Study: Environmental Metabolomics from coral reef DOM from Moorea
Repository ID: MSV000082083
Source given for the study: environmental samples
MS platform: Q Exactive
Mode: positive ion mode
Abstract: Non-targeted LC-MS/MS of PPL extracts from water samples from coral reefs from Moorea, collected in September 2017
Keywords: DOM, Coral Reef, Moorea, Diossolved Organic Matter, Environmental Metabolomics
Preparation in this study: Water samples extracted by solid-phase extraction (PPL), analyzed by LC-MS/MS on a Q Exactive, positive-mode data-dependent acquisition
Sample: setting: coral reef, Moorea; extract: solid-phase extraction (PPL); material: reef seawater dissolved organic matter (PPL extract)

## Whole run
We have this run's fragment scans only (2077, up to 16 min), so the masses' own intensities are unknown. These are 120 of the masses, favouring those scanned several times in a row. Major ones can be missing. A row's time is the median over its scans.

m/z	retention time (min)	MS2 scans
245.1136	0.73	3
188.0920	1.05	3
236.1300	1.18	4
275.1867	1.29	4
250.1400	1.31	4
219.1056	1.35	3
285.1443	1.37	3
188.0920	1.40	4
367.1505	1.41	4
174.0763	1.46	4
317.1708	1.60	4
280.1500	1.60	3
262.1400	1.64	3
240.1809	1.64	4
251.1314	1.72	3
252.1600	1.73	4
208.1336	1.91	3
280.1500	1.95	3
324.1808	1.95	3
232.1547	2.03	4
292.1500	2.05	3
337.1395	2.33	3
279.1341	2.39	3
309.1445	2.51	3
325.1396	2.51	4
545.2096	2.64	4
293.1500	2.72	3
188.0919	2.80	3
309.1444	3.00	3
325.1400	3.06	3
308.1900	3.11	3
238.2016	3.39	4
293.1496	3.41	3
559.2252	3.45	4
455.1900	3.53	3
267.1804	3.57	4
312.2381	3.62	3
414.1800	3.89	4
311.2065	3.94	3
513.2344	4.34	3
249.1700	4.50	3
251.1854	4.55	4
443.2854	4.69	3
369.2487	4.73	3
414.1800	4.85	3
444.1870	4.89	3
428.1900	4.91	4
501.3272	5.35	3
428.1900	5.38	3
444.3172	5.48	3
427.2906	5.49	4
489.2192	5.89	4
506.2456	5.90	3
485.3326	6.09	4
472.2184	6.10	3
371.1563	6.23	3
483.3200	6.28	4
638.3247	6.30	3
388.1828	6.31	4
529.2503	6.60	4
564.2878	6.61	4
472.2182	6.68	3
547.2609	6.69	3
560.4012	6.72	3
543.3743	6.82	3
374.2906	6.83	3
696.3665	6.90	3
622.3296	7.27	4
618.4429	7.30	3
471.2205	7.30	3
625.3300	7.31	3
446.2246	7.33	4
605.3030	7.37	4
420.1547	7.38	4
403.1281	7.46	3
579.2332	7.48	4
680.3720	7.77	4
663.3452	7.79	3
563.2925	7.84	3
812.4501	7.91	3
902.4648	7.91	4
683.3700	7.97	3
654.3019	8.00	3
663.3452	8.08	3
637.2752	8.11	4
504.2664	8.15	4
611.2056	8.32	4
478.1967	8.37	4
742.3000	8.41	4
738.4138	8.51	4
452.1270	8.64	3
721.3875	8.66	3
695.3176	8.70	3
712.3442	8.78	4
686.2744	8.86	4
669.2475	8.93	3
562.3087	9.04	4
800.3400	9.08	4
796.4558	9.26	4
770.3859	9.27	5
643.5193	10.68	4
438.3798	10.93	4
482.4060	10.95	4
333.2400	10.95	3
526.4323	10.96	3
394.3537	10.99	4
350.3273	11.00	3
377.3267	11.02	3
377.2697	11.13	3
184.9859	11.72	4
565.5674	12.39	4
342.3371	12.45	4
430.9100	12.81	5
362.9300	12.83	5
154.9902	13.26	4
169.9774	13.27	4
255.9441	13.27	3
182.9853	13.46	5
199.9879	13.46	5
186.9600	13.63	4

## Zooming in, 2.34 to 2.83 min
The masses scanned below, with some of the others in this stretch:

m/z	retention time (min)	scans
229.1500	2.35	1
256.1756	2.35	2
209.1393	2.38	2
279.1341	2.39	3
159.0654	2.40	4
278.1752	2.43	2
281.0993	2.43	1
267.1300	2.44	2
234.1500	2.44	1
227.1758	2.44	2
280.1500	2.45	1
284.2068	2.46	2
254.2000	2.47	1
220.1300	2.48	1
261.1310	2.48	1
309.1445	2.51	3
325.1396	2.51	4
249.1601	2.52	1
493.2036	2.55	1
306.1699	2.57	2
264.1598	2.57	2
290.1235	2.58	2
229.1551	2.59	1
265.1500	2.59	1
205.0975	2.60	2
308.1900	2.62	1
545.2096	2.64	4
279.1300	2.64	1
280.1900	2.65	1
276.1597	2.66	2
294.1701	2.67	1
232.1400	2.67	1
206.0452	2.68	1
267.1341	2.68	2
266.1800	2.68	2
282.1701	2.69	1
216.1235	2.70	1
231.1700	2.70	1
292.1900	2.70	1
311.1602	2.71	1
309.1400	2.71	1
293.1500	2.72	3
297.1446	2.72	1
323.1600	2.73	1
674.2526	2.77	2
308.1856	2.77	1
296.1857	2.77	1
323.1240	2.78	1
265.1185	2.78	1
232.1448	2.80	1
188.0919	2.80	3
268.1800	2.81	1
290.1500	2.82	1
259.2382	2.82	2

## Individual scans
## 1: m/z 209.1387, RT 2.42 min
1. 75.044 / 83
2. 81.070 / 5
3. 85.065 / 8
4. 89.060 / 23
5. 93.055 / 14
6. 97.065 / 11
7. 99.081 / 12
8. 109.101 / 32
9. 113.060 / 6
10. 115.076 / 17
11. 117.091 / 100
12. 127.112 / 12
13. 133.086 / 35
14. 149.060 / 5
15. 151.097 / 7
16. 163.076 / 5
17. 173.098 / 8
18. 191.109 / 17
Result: Ion C9H21O5+, likely [M+H]+ of C9H20O5; structure open. Estimated probability 0.97.
Assigned peaks: m/z 75.044 C3H7O2+; m/z 81.070 C6H9+; m/z 85.065 C5H9O+; m/z 89.060 C4H9O2+; m/z 93.055 C3H9O3+; m/z 97.065 C6H9O+; m/z 99.081 C6H11O+; m/z 109.101 C8H13+; m/z 113.060 C6H9O2+; m/z 115.076 C6H11O2+; m/z 117.091 C6H13O2+ (loss of C3H8O3); m/z 127.112 C8H15O+; m/z 133.086 C6H13O3+ (loss of C3H8O2); m/z 151.097 C6H15O4+ (loss of C3H6O)

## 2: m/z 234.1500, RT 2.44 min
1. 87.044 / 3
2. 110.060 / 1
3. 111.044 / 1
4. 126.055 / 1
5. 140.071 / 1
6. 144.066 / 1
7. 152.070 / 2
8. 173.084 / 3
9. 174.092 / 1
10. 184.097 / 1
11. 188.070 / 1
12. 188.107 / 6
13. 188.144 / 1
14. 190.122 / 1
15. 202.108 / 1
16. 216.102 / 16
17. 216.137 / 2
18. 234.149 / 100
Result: Ion formula probably C14H20NO2+.

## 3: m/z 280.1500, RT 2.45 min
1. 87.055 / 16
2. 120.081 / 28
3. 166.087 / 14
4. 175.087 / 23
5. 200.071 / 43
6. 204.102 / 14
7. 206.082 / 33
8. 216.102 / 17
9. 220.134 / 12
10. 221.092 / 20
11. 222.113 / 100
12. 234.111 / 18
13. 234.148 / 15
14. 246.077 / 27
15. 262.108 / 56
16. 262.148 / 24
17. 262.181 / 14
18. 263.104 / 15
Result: Fragments with one fitting formula: 120.081 C8H10N+, 87.055 C3H7N2O+. Formula: undetermined. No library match.

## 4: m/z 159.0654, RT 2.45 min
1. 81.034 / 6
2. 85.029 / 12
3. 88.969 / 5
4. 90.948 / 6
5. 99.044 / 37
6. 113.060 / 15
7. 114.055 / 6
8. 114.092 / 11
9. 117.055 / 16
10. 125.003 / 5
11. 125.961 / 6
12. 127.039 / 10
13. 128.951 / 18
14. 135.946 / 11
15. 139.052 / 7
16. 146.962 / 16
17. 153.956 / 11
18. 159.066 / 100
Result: Composition C7H11O4+; not identified further. May be an in-source fragment.

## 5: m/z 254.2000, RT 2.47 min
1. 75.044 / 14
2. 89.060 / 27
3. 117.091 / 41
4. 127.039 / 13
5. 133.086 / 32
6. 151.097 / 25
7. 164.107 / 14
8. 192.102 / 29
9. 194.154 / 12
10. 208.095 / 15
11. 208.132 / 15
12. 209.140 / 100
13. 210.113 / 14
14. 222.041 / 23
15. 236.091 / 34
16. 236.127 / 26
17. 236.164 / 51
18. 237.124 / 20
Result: Formula: undetermined. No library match.

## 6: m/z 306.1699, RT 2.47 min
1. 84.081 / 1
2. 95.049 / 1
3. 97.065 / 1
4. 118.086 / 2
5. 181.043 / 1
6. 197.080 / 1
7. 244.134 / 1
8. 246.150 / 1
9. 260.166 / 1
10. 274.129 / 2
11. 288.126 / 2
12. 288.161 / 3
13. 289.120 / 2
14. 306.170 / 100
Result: Ion formula probably C17H24NO4+. A better scan would help confirm this.

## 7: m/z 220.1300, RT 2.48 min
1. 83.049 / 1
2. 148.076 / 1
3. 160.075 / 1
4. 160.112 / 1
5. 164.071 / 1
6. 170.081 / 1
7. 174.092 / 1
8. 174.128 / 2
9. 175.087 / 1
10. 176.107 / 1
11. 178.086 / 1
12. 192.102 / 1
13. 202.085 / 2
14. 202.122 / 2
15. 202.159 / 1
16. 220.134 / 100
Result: Fragments with one fitting formula: 83.049 C5H7O+. Formula: undetermined. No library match.

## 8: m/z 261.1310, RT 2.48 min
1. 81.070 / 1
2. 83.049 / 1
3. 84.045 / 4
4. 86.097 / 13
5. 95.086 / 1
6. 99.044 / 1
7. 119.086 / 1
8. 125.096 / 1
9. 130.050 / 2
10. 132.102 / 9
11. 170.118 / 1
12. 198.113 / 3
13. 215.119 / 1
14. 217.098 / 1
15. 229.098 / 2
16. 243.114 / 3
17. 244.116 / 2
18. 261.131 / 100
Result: Fragments with one fitting formula: 170.118 C9H16NO2+, 132.102 C6H14NO2+, 125.096 C8H13O+, 119.086 C9H11+, 95.086 C7H11+, 86.097 C5H12N+, 84.045 C4H6NO+, 83.049 C5H7O+, 81.070 C6H9+. Formula: undetermined. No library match.

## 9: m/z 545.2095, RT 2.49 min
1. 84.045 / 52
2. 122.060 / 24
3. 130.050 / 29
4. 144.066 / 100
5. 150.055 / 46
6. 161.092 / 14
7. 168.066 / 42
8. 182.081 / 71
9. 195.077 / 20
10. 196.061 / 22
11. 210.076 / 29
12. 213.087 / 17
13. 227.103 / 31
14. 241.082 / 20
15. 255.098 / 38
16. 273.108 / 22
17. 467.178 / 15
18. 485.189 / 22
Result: Ion formula probably C22H33N4O12+. Estimated probability 0.89.
Assigned peaks: m/z 84.045 C4H6NO+; m/z 122.060 C7H8NO+; m/z 130.050 C5H8NO3+; m/z 144.066 C6H10NO3+; m/z 150.055 C8H8NO2+; m/z 161.092 C6H13N2O3+; m/z 168.066 C8H10NO3+; m/z 182.081 C9H12NO3+; m/z 195.077 C9H11N2O3+; m/z 196.061 C9H10NO4+; m/z 210.076 C10H12NO4+; m/z 213.087 C9H13N2O4+; m/z 227.103 C10H15N2O4+; m/z 241.082 C10H13N2O5+; m/z 255.098 C11H15N2O5+; m/z 273.108 C11H17N2O6+; m/z 467.178 C20H27N4O9+ (loss of C2H6O3); m/z 485.189 C20H29N4O10+ (loss of C2H4O2)

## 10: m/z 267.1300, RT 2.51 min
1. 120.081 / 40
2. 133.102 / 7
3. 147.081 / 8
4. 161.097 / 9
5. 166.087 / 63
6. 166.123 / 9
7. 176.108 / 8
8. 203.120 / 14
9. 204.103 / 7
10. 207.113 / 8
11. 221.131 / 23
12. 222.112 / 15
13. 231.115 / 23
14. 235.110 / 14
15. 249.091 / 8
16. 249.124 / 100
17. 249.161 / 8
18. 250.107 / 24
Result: Fragments with one fitting formula: 166.123 C10H16NO+. Formula: undetermined. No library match.

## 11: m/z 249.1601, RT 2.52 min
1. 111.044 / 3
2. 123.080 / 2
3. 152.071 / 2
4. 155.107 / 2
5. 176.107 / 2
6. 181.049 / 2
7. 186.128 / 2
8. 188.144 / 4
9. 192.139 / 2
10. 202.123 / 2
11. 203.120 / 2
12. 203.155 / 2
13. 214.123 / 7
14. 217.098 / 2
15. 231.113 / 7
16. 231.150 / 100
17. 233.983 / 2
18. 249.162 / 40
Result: Ion C14H21N2O2+, likely [M+H]+ of C14H20N2O2; structure open. Estimated probability 0.71.
Assigned peaks: m/z 188.144 C13H18N+ (loss of CH3NO2); m/z 214.123 C14H16NO+ (loss of H2O + NH3); m/z 231.150 C14H19N2O+ (loss of H2O); m/z 249.162 C14H21N2O2+ precursor

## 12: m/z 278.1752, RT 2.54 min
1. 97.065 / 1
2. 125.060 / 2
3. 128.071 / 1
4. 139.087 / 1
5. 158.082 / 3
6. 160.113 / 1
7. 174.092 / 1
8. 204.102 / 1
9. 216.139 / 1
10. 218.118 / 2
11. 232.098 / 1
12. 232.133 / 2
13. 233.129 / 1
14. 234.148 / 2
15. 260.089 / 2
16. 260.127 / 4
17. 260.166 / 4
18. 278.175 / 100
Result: Ion C16H24NO3+, likely [M+H]+ of C16H23NO3; structure open. Estimated probability 0.83.
Assigned peaks: m/z 97.065 C6H9O+; m/z 125.060 C7H9O2+; m/z 128.071 C6H10NO2+; m/z 158.082 C7H12NO3+; m/z 160.113 C11H14N+; m/z 174.092 C11H12NO+; m/z 204.102 C12H14NO2+ (loss of C4H10O); m/z 216.139 C14H18NO+ (loss of C2H6O2); m/z 218.118 C13H16NO2+ (loss of C3H8O); m/z 232.133 C14H18NO2+ (loss of C2H6O); m/z 278.175 C16H24NO3+ precursor

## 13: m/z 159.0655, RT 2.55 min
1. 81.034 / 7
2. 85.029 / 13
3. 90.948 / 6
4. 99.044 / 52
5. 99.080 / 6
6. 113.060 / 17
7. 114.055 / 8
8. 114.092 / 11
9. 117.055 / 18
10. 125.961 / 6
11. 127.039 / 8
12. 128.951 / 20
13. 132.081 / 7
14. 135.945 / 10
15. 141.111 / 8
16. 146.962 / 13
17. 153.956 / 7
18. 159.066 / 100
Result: Composition C7H11O4+; not identified further. May be an in-source fragment. Estimated probability 0.97.
Assigned peaks: m/z 81.034 C5H5O+ (loss of C2H6O3); m/z 85.029 C4H5O2+ (loss of C3H6O2); m/z 99.044 C5H7O2+ (loss of C2H4O2); m/z 113.060 C6H9O2+ (loss of CH2O2); m/z 117.055 C5H9O3+ (loss of C2H2O); m/z 127.039 C6H7O3+ (loss of CH4O); m/z 159.066 C7H11O4+ precursor

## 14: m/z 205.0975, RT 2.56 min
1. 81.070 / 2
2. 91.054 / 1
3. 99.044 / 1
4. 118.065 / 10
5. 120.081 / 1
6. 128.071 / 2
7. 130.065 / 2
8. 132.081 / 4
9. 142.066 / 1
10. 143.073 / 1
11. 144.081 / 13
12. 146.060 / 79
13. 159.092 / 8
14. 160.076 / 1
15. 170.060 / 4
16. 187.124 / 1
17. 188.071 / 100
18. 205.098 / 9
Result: Putatively Tryptophan (C11H12N2O2, [M+H]+): [nH]1cc(CC(N)C(=O)O)c2ccccc12 Alternative with the same formula: O=C(O)CNCc1c[nH]c2ccccc12.
Assigned peaks: m/z 118.065 C8H8N+ (loss of C3H5NO2); m/z 130.065 C9H8N+ (loss of C2H5NO2); m/z 132.081 C9H10N+ (loss of C2H3NO2); m/z 142.066 C10H8N+ (loss of CH5NO2); m/z 144.081 C10H10N+ (loss of CH3NO2); m/z 146.060 C9H8NO+ (loss of C2H5NO); m/z 159.092 C10H11N2+ (loss of CH2O2); m/z 160.076 C10H10NO+ (loss of CH3NO); m/z 170.060 C11H8NO+ (loss of H2O + NH3); m/z 188.071 C11H10NO2+ (loss of NH3); m/z 205.098 C11H13N2O2+ precursor

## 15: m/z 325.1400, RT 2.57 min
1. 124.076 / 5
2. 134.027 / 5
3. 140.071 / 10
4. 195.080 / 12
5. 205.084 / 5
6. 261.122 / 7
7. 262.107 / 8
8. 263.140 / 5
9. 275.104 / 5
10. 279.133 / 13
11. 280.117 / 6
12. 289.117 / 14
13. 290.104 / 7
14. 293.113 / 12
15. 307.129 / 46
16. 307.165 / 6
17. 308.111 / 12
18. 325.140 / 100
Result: Composition C15H21N2O6+; not identified further. Estimated probability 0.99.
Assigned peaks: m/z 124.076 C7H10NO+; m/z 140.071 C7H10NO2+; m/z 195.080 C14H11O+; m/z 262.107 C14H16NO4+ (loss of CH5NO2); m/z 263.140 C14H19N2O3+ (loss of CH2O3); m/z 279.133 C14H19N2O4+ (loss of CH2O2); m/z 290.104 C15H16NO5+ (loss of H2O + NH3); m/z 293.113 C14H17N2O5+ (loss of CH4O); m/z 307.129 C15H19N2O5+ (loss of H2O); m/z 325.140 C15H21N2O6+ precursor

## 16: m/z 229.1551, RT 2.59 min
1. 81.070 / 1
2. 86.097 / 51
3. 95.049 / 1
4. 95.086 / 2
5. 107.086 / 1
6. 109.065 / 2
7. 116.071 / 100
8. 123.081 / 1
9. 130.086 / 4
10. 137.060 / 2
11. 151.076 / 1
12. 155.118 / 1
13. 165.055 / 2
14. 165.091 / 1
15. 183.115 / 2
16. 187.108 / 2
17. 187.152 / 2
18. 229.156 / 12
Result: Tentatively H-Ile-Pro-OH, CCC(C)C(N)C(=O)N1CCCC1C(=O)O or a related isomer (C11H20N2O3, [M+H]+). Estimated probability 0.51. Likely class: Carboxylic acids and derivatives.
Assigned peaks: m/z 86.097 C5H12N+; m/z 116.071 C5H10NO2+; m/z 130.086 C6H12NO2+ (loss of C5H9NO); m/z 229.156 C11H21N2O3+ precursor
Chance of each structure for C11H20N2O3 [M+H]+: H-Ile-Pro-OH, CCC(C)C(N)C(=O)N1CCCC1C(=O)O (0.18); Leucylproline, CC(C)CC(N)C(=O)N1CCCC1C(=O)O (0.14); none of these (0.68)

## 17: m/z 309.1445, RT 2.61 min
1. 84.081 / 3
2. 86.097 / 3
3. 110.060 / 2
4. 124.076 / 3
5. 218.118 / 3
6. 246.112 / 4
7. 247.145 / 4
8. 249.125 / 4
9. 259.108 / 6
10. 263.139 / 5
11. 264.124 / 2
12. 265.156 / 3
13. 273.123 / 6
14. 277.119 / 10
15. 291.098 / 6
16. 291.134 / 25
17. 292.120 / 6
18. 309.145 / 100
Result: Composition C15H21N2O5+; not identified further. Estimated probability 1.00.
Assigned peaks: m/z 84.081 C5H10N+; m/z 86.097 C5H12N+; m/z 110.060 C6H8NO+; m/z 124.076 C7H10NO+; m/z 218.118 C13H16NO2+ (loss of C2H5NO3); m/z 246.112 C14H16NO3+ (loss of CH5NO2); m/z 247.145 C14H19N2O2+ (loss of CH2O3); m/z 259.108 C14H15N2O3+; m/z 263.139 C14H19N2O3+ (loss of CH2O2); m/z 265.156 C14H21N2O3+ (loss of CO2); m/z 273.123 C15H17N2O3+ (loss of 2 H2O); m/z 277.119 C14H17N2O4+ (loss of CH4O); m/z 291.134 C15H19N2O4+ (loss of H2O); m/z 309.145 C15H21N2O5+ precursor

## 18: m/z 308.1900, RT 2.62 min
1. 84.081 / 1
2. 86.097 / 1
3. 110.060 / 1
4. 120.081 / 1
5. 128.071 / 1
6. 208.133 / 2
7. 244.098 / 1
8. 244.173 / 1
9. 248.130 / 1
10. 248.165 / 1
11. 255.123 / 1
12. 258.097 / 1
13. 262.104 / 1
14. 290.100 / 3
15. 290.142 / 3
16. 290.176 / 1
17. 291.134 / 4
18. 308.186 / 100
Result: Fragments with one fitting formula: 120.081 C8H10N+, 86.097 C5H12N+, 84.081 C5H10N+. Formula: undetermined. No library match.

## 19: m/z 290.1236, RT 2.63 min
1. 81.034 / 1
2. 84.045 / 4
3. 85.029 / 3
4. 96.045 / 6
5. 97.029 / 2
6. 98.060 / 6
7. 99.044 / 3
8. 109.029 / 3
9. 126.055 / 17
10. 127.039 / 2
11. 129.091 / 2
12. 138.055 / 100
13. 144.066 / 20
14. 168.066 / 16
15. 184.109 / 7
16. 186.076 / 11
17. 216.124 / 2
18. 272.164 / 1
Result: Composition C12H20NO7+; not identified further. Estimated probability 1.00.
Assigned peaks: m/z 84.045 C4H6NO+; m/z 96.045 C5H6NO+; m/z 98.060 C5H8NO+; m/z 126.055 C6H8NO2+; m/z 138.055 C7H8NO2+; m/z 144.066 C6H10NO3+; m/z 168.066 C8H10NO3+; m/z 186.076 C8H12NO4+

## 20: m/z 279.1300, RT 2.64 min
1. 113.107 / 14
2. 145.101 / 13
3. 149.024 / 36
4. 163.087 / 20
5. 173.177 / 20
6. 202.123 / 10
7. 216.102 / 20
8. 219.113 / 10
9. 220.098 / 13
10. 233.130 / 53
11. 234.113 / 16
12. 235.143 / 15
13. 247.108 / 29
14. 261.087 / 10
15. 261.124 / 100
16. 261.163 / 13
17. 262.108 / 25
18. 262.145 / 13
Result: Fragments with one fitting formula: 113.107 C6H13N2+. Formula: undetermined. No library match.

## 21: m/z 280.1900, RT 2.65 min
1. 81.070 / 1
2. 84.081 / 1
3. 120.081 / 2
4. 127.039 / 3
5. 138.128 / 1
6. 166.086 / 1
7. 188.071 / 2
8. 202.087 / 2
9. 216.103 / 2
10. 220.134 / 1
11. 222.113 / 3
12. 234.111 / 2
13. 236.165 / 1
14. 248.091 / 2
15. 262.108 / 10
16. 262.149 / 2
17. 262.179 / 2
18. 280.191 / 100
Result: Ion formula probably C16H26NO3+.

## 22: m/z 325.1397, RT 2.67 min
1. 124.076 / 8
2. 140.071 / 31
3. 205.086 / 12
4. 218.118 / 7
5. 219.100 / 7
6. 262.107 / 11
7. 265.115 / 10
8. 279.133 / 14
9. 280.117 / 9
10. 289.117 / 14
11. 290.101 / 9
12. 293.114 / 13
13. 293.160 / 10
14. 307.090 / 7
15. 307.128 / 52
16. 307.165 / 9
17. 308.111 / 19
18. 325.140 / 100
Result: Composition C15H21N2O6+; not identified further. Estimated probability 0.99.
Assigned peaks: m/z 124.076 C7H10NO+; m/z 140.071 C7H10NO2+; m/z 205.086 C12H13O3+; m/z 218.118 C13H16NO2+; m/z 262.107 C14H16NO4+ (loss of CH5NO2); m/z 280.117 C14H18NO5+ (loss of CH3NO); m/z 293.114 C14H17N2O5+ (loss of CH4O); m/z 307.128 C15H19N2O5+ (loss of H2O); m/z 325.140 C15H21N2O6+ precursor

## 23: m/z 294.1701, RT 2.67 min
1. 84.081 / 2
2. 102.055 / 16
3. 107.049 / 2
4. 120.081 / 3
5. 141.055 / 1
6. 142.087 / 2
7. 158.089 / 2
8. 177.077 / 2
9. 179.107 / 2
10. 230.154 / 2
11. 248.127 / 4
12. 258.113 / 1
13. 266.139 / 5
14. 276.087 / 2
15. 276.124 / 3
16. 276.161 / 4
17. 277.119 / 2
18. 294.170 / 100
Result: Ion formula probably C16H24NO4+. Estimated probability 0.89.
Assigned peaks: m/z 84.081 C5H10N+; m/z 102.055 C4H8NO2+; m/z 107.049 C7H7O+; m/z 120.081 C8H10N+; m/z 141.055 C7H9O3+; m/z 142.087 C7H12NO2+; m/z 179.107 C11H15O2+; m/z 230.154 C15H20NO+ (loss of CH2O2 + H2O); m/z 266.139 C14H20NO4+ (loss of C2H4); m/z 276.161 C16H22NO3+ (loss of H2O); m/z 294.170 C16H24NO4+ precursor

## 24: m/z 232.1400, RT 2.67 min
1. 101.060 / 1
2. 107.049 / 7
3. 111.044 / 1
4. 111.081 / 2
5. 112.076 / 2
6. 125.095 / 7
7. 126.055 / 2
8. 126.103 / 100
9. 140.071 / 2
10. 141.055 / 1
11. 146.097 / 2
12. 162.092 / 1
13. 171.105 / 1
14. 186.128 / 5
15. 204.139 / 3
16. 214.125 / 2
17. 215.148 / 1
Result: Fragments with one fitting formula: 126.103 C6H12N3+. Ranked ion formulas (unconfirmed): C8H18N5O3+, score 0.11. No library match.

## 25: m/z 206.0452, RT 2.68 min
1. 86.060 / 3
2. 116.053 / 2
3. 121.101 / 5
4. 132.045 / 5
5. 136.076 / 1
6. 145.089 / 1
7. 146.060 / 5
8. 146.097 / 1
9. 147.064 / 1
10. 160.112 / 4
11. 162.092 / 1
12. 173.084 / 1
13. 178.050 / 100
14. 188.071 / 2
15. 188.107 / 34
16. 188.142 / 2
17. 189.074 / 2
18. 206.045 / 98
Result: Tentatively xanthurenic acid, O=C(O)c1cc(O)c2cccc(O)c2n1 or a related isomer (C10H7NO4, [M+H]+). A better scan would help confirm this. Estimated probability 0.52.
Assigned peaks: m/z 132.045 C8H6NO+ (loss of C2H2O3); m/z 178.050 C9H8NO3+ (loss of CO); m/z 206.045 C10H8NO4+ precursor
Chance of each structure for C10H7NO4 [M+H]+: xanthurenic acid, O=C(O)c1cc(O)c2cccc(O)c2n1 (0.22); none of these (0.78)

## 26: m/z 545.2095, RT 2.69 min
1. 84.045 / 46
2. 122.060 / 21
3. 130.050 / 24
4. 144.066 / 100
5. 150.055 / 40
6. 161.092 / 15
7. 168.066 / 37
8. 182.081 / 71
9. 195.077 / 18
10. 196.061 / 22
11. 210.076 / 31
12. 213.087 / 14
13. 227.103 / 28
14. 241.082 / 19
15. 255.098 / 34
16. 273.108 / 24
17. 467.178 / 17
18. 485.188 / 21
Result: Ion formula probably C22H33N4O12+. Estimated probability 0.89.
Assigned peaks: m/z 84.045 C4H6NO+; m/z 122.060 C7H8NO+; m/z 130.050 C5H8NO3+; m/z 144.066 C6H10NO3+; m/z 150.055 C8H8NO2+; m/z 161.092 C6H13N2O3+; m/z 168.066 C8H10NO3+; m/z 182.081 C9H12NO3+; m/z 195.077 C9H11N2O3+; m/z 196.061 C9H10NO4+; m/z 210.076 C10H12NO4+; m/z 213.087 C9H13N2O4+; m/z 227.103 C10H15N2O4+; m/z 241.082 C10H13N2O5+; m/z 255.098 C11H15N2O5+; m/z 273.108 C11H17N2O6+; m/z 467.178 C20H27N4O9+ (loss of C2H6O3); m/z 485.188 C20H29N4O10+ (loss of C2H4O2)

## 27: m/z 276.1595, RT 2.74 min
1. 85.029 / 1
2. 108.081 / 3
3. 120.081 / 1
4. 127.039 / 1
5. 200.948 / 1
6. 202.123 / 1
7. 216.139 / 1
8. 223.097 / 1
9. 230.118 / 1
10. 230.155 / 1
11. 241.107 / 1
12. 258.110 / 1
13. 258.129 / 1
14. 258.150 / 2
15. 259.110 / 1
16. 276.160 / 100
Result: Composition C16H22NO3+; not identified further. Estimated probability 1.00.
Assigned peaks: m/z 85.029 C4H5O2+; m/z 108.081 C7H10N+; m/z 120.081 C8H10N+; m/z 127.039 C6H7O3+; m/z 202.123 C13H16NO+ (loss of C3H6O2); m/z 216.139 C14H18NO+ (loss of C2H4O2); m/z 230.118 C14H16NO2+ (loss of C2H6O); m/z 230.155 C15H20NO+ (loss of CH2O2); m/z 258.150 C16H20NO2+ (loss of H2O); m/z 276.160 C16H22NO3+ precursor
Chance of each structure for C16H21NO3 [M+H]+: Annotine, CC12CC34C5CCCN3CC=CC4(O)C1CC5OC2=O (0.11); O=C1CC2=C(CCCN3CCC4=CCC(O)CC423)CO1 (0.06); Annotinine, CC1CC23C4CCCN2CC2OC2C13C1CC4OC1=O (0.05); CCCC12C3CCCN1C=CC(=O)C2C1CC3OC1=O (0.05); none of these (0.73)

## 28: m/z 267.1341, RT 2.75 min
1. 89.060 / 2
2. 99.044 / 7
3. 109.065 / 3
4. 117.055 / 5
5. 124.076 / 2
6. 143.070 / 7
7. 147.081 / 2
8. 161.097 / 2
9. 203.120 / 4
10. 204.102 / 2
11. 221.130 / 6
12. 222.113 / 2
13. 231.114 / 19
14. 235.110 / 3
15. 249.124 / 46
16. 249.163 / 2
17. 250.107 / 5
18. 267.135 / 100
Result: Ion C13H19N2O4+, likely [M+H]+ of C13H18N2O4; structure open. Estimated probability 0.77.
Assigned peaks: m/z 89.060 C4H9O2+; m/z 99.044 C5H7O2+; m/z 109.065 C7H9O+; m/z 117.055 C5H9O3+; m/z 124.076 C7H10NO+; m/z 143.070 C7H11O3+; m/z 147.081 C10H11O+; m/z 161.097 C11H13O+; m/z 204.102 C12H14NO2+ (loss of CH5NO2); m/z 222.113 C12H16NO3+ (loss of CH3NO); m/z 231.114 C13H15N2O2+ (loss of 2 H2O); m/z 249.124 C13H17N2O3+ (loss of H2O); m/z 250.107 C13H16NO4+ (loss of NH3); m/z 267.135 C13H19N2O4+ precursor

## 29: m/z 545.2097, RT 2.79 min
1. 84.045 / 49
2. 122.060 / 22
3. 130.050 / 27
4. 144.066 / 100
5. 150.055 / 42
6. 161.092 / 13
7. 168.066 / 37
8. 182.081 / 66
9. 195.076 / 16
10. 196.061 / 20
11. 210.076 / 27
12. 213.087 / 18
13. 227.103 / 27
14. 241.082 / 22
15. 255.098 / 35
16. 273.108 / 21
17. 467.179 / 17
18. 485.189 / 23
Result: Ion formula probably C22H33N4O12+. Estimated probability 0.89.
Assigned peaks: m/z 84.045 C4H6NO+; m/z 122.060 C7H8NO+; m/z 130.050 C5H8NO3+; m/z 144.066 C6H10NO3+; m/z 150.055 C8H8NO2+; m/z 161.092 C6H13N2O3+; m/z 168.066 C8H10NO3+; m/z 182.081 C9H12NO3+; m/z 195.076 C9H11N2O3+; m/z 196.061 C9H10NO4+; m/z 210.076 C10H12NO4+; m/z 213.087 C9H13N2O4+; m/z 227.103 C10H15N2O4+; m/z 241.082 C10H13N2O5+; m/z 255.098 C11H15N2O5+; m/z 273.108 C11H17N2O6+; m/z 467.179 C20H27N4O9+ (loss of C2H6O3); m/z 485.189 C20H29N4O10+ (loss of C2H4O2)

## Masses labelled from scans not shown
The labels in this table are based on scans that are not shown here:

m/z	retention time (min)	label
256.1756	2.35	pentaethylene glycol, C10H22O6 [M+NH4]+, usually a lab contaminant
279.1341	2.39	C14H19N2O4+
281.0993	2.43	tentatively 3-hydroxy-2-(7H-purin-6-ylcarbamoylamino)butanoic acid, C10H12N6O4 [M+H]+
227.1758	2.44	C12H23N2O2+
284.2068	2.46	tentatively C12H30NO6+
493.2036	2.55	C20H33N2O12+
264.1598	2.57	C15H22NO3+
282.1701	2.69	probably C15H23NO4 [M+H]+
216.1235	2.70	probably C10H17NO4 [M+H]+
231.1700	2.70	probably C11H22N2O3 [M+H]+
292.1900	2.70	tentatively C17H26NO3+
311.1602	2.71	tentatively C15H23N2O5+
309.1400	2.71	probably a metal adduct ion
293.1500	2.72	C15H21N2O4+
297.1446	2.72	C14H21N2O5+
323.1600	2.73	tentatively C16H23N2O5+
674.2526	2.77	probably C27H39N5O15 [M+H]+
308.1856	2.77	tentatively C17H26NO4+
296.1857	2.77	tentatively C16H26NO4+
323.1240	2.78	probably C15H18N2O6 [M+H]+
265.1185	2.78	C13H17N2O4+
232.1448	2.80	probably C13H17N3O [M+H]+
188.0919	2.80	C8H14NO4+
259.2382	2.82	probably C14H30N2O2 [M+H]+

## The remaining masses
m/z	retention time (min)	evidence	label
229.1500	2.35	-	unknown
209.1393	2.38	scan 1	probably C9H20O5 [M+H]+
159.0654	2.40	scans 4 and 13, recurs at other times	probably C7H11O4+ (perhaps background, or a peak's tail)
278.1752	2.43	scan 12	probably C16H23NO3 [M+H]+
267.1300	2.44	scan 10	unknown
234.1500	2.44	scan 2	tentatively C14H20NO2+
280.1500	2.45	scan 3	unknown
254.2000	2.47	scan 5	unknown
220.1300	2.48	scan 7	unknown
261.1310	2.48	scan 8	unknown
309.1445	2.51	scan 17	C15H21N2O5+
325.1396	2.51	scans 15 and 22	C15H21N2O6+
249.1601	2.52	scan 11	probably C14H20N2O2 [M+H]+
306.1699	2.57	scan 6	tentatively C17H24NO4+
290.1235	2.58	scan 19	C12H20NO7+
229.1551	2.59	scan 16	tentatively H-Ile-Pro-OH or an isomer, C11H20N2O3 [M+H]+
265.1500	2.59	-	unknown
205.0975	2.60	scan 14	putatively Tryptophan or an isomer, C11H12N2O2 [M+H]+
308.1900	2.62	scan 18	unknown
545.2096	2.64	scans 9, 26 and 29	tentatively C22H33N4O12+
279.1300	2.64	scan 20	unknown
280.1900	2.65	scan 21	tentatively C16H26NO3+
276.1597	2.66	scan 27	C16H22NO3+
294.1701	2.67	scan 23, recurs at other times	tentatively C16H24NO4+ (perhaps background, or a peak's tail)
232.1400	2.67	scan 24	unknown
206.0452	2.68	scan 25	tentatively xanthurenic acid or an isomer, C10H7NO4 [M+H]+
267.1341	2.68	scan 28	probably C13H18N2O4 [M+H]+
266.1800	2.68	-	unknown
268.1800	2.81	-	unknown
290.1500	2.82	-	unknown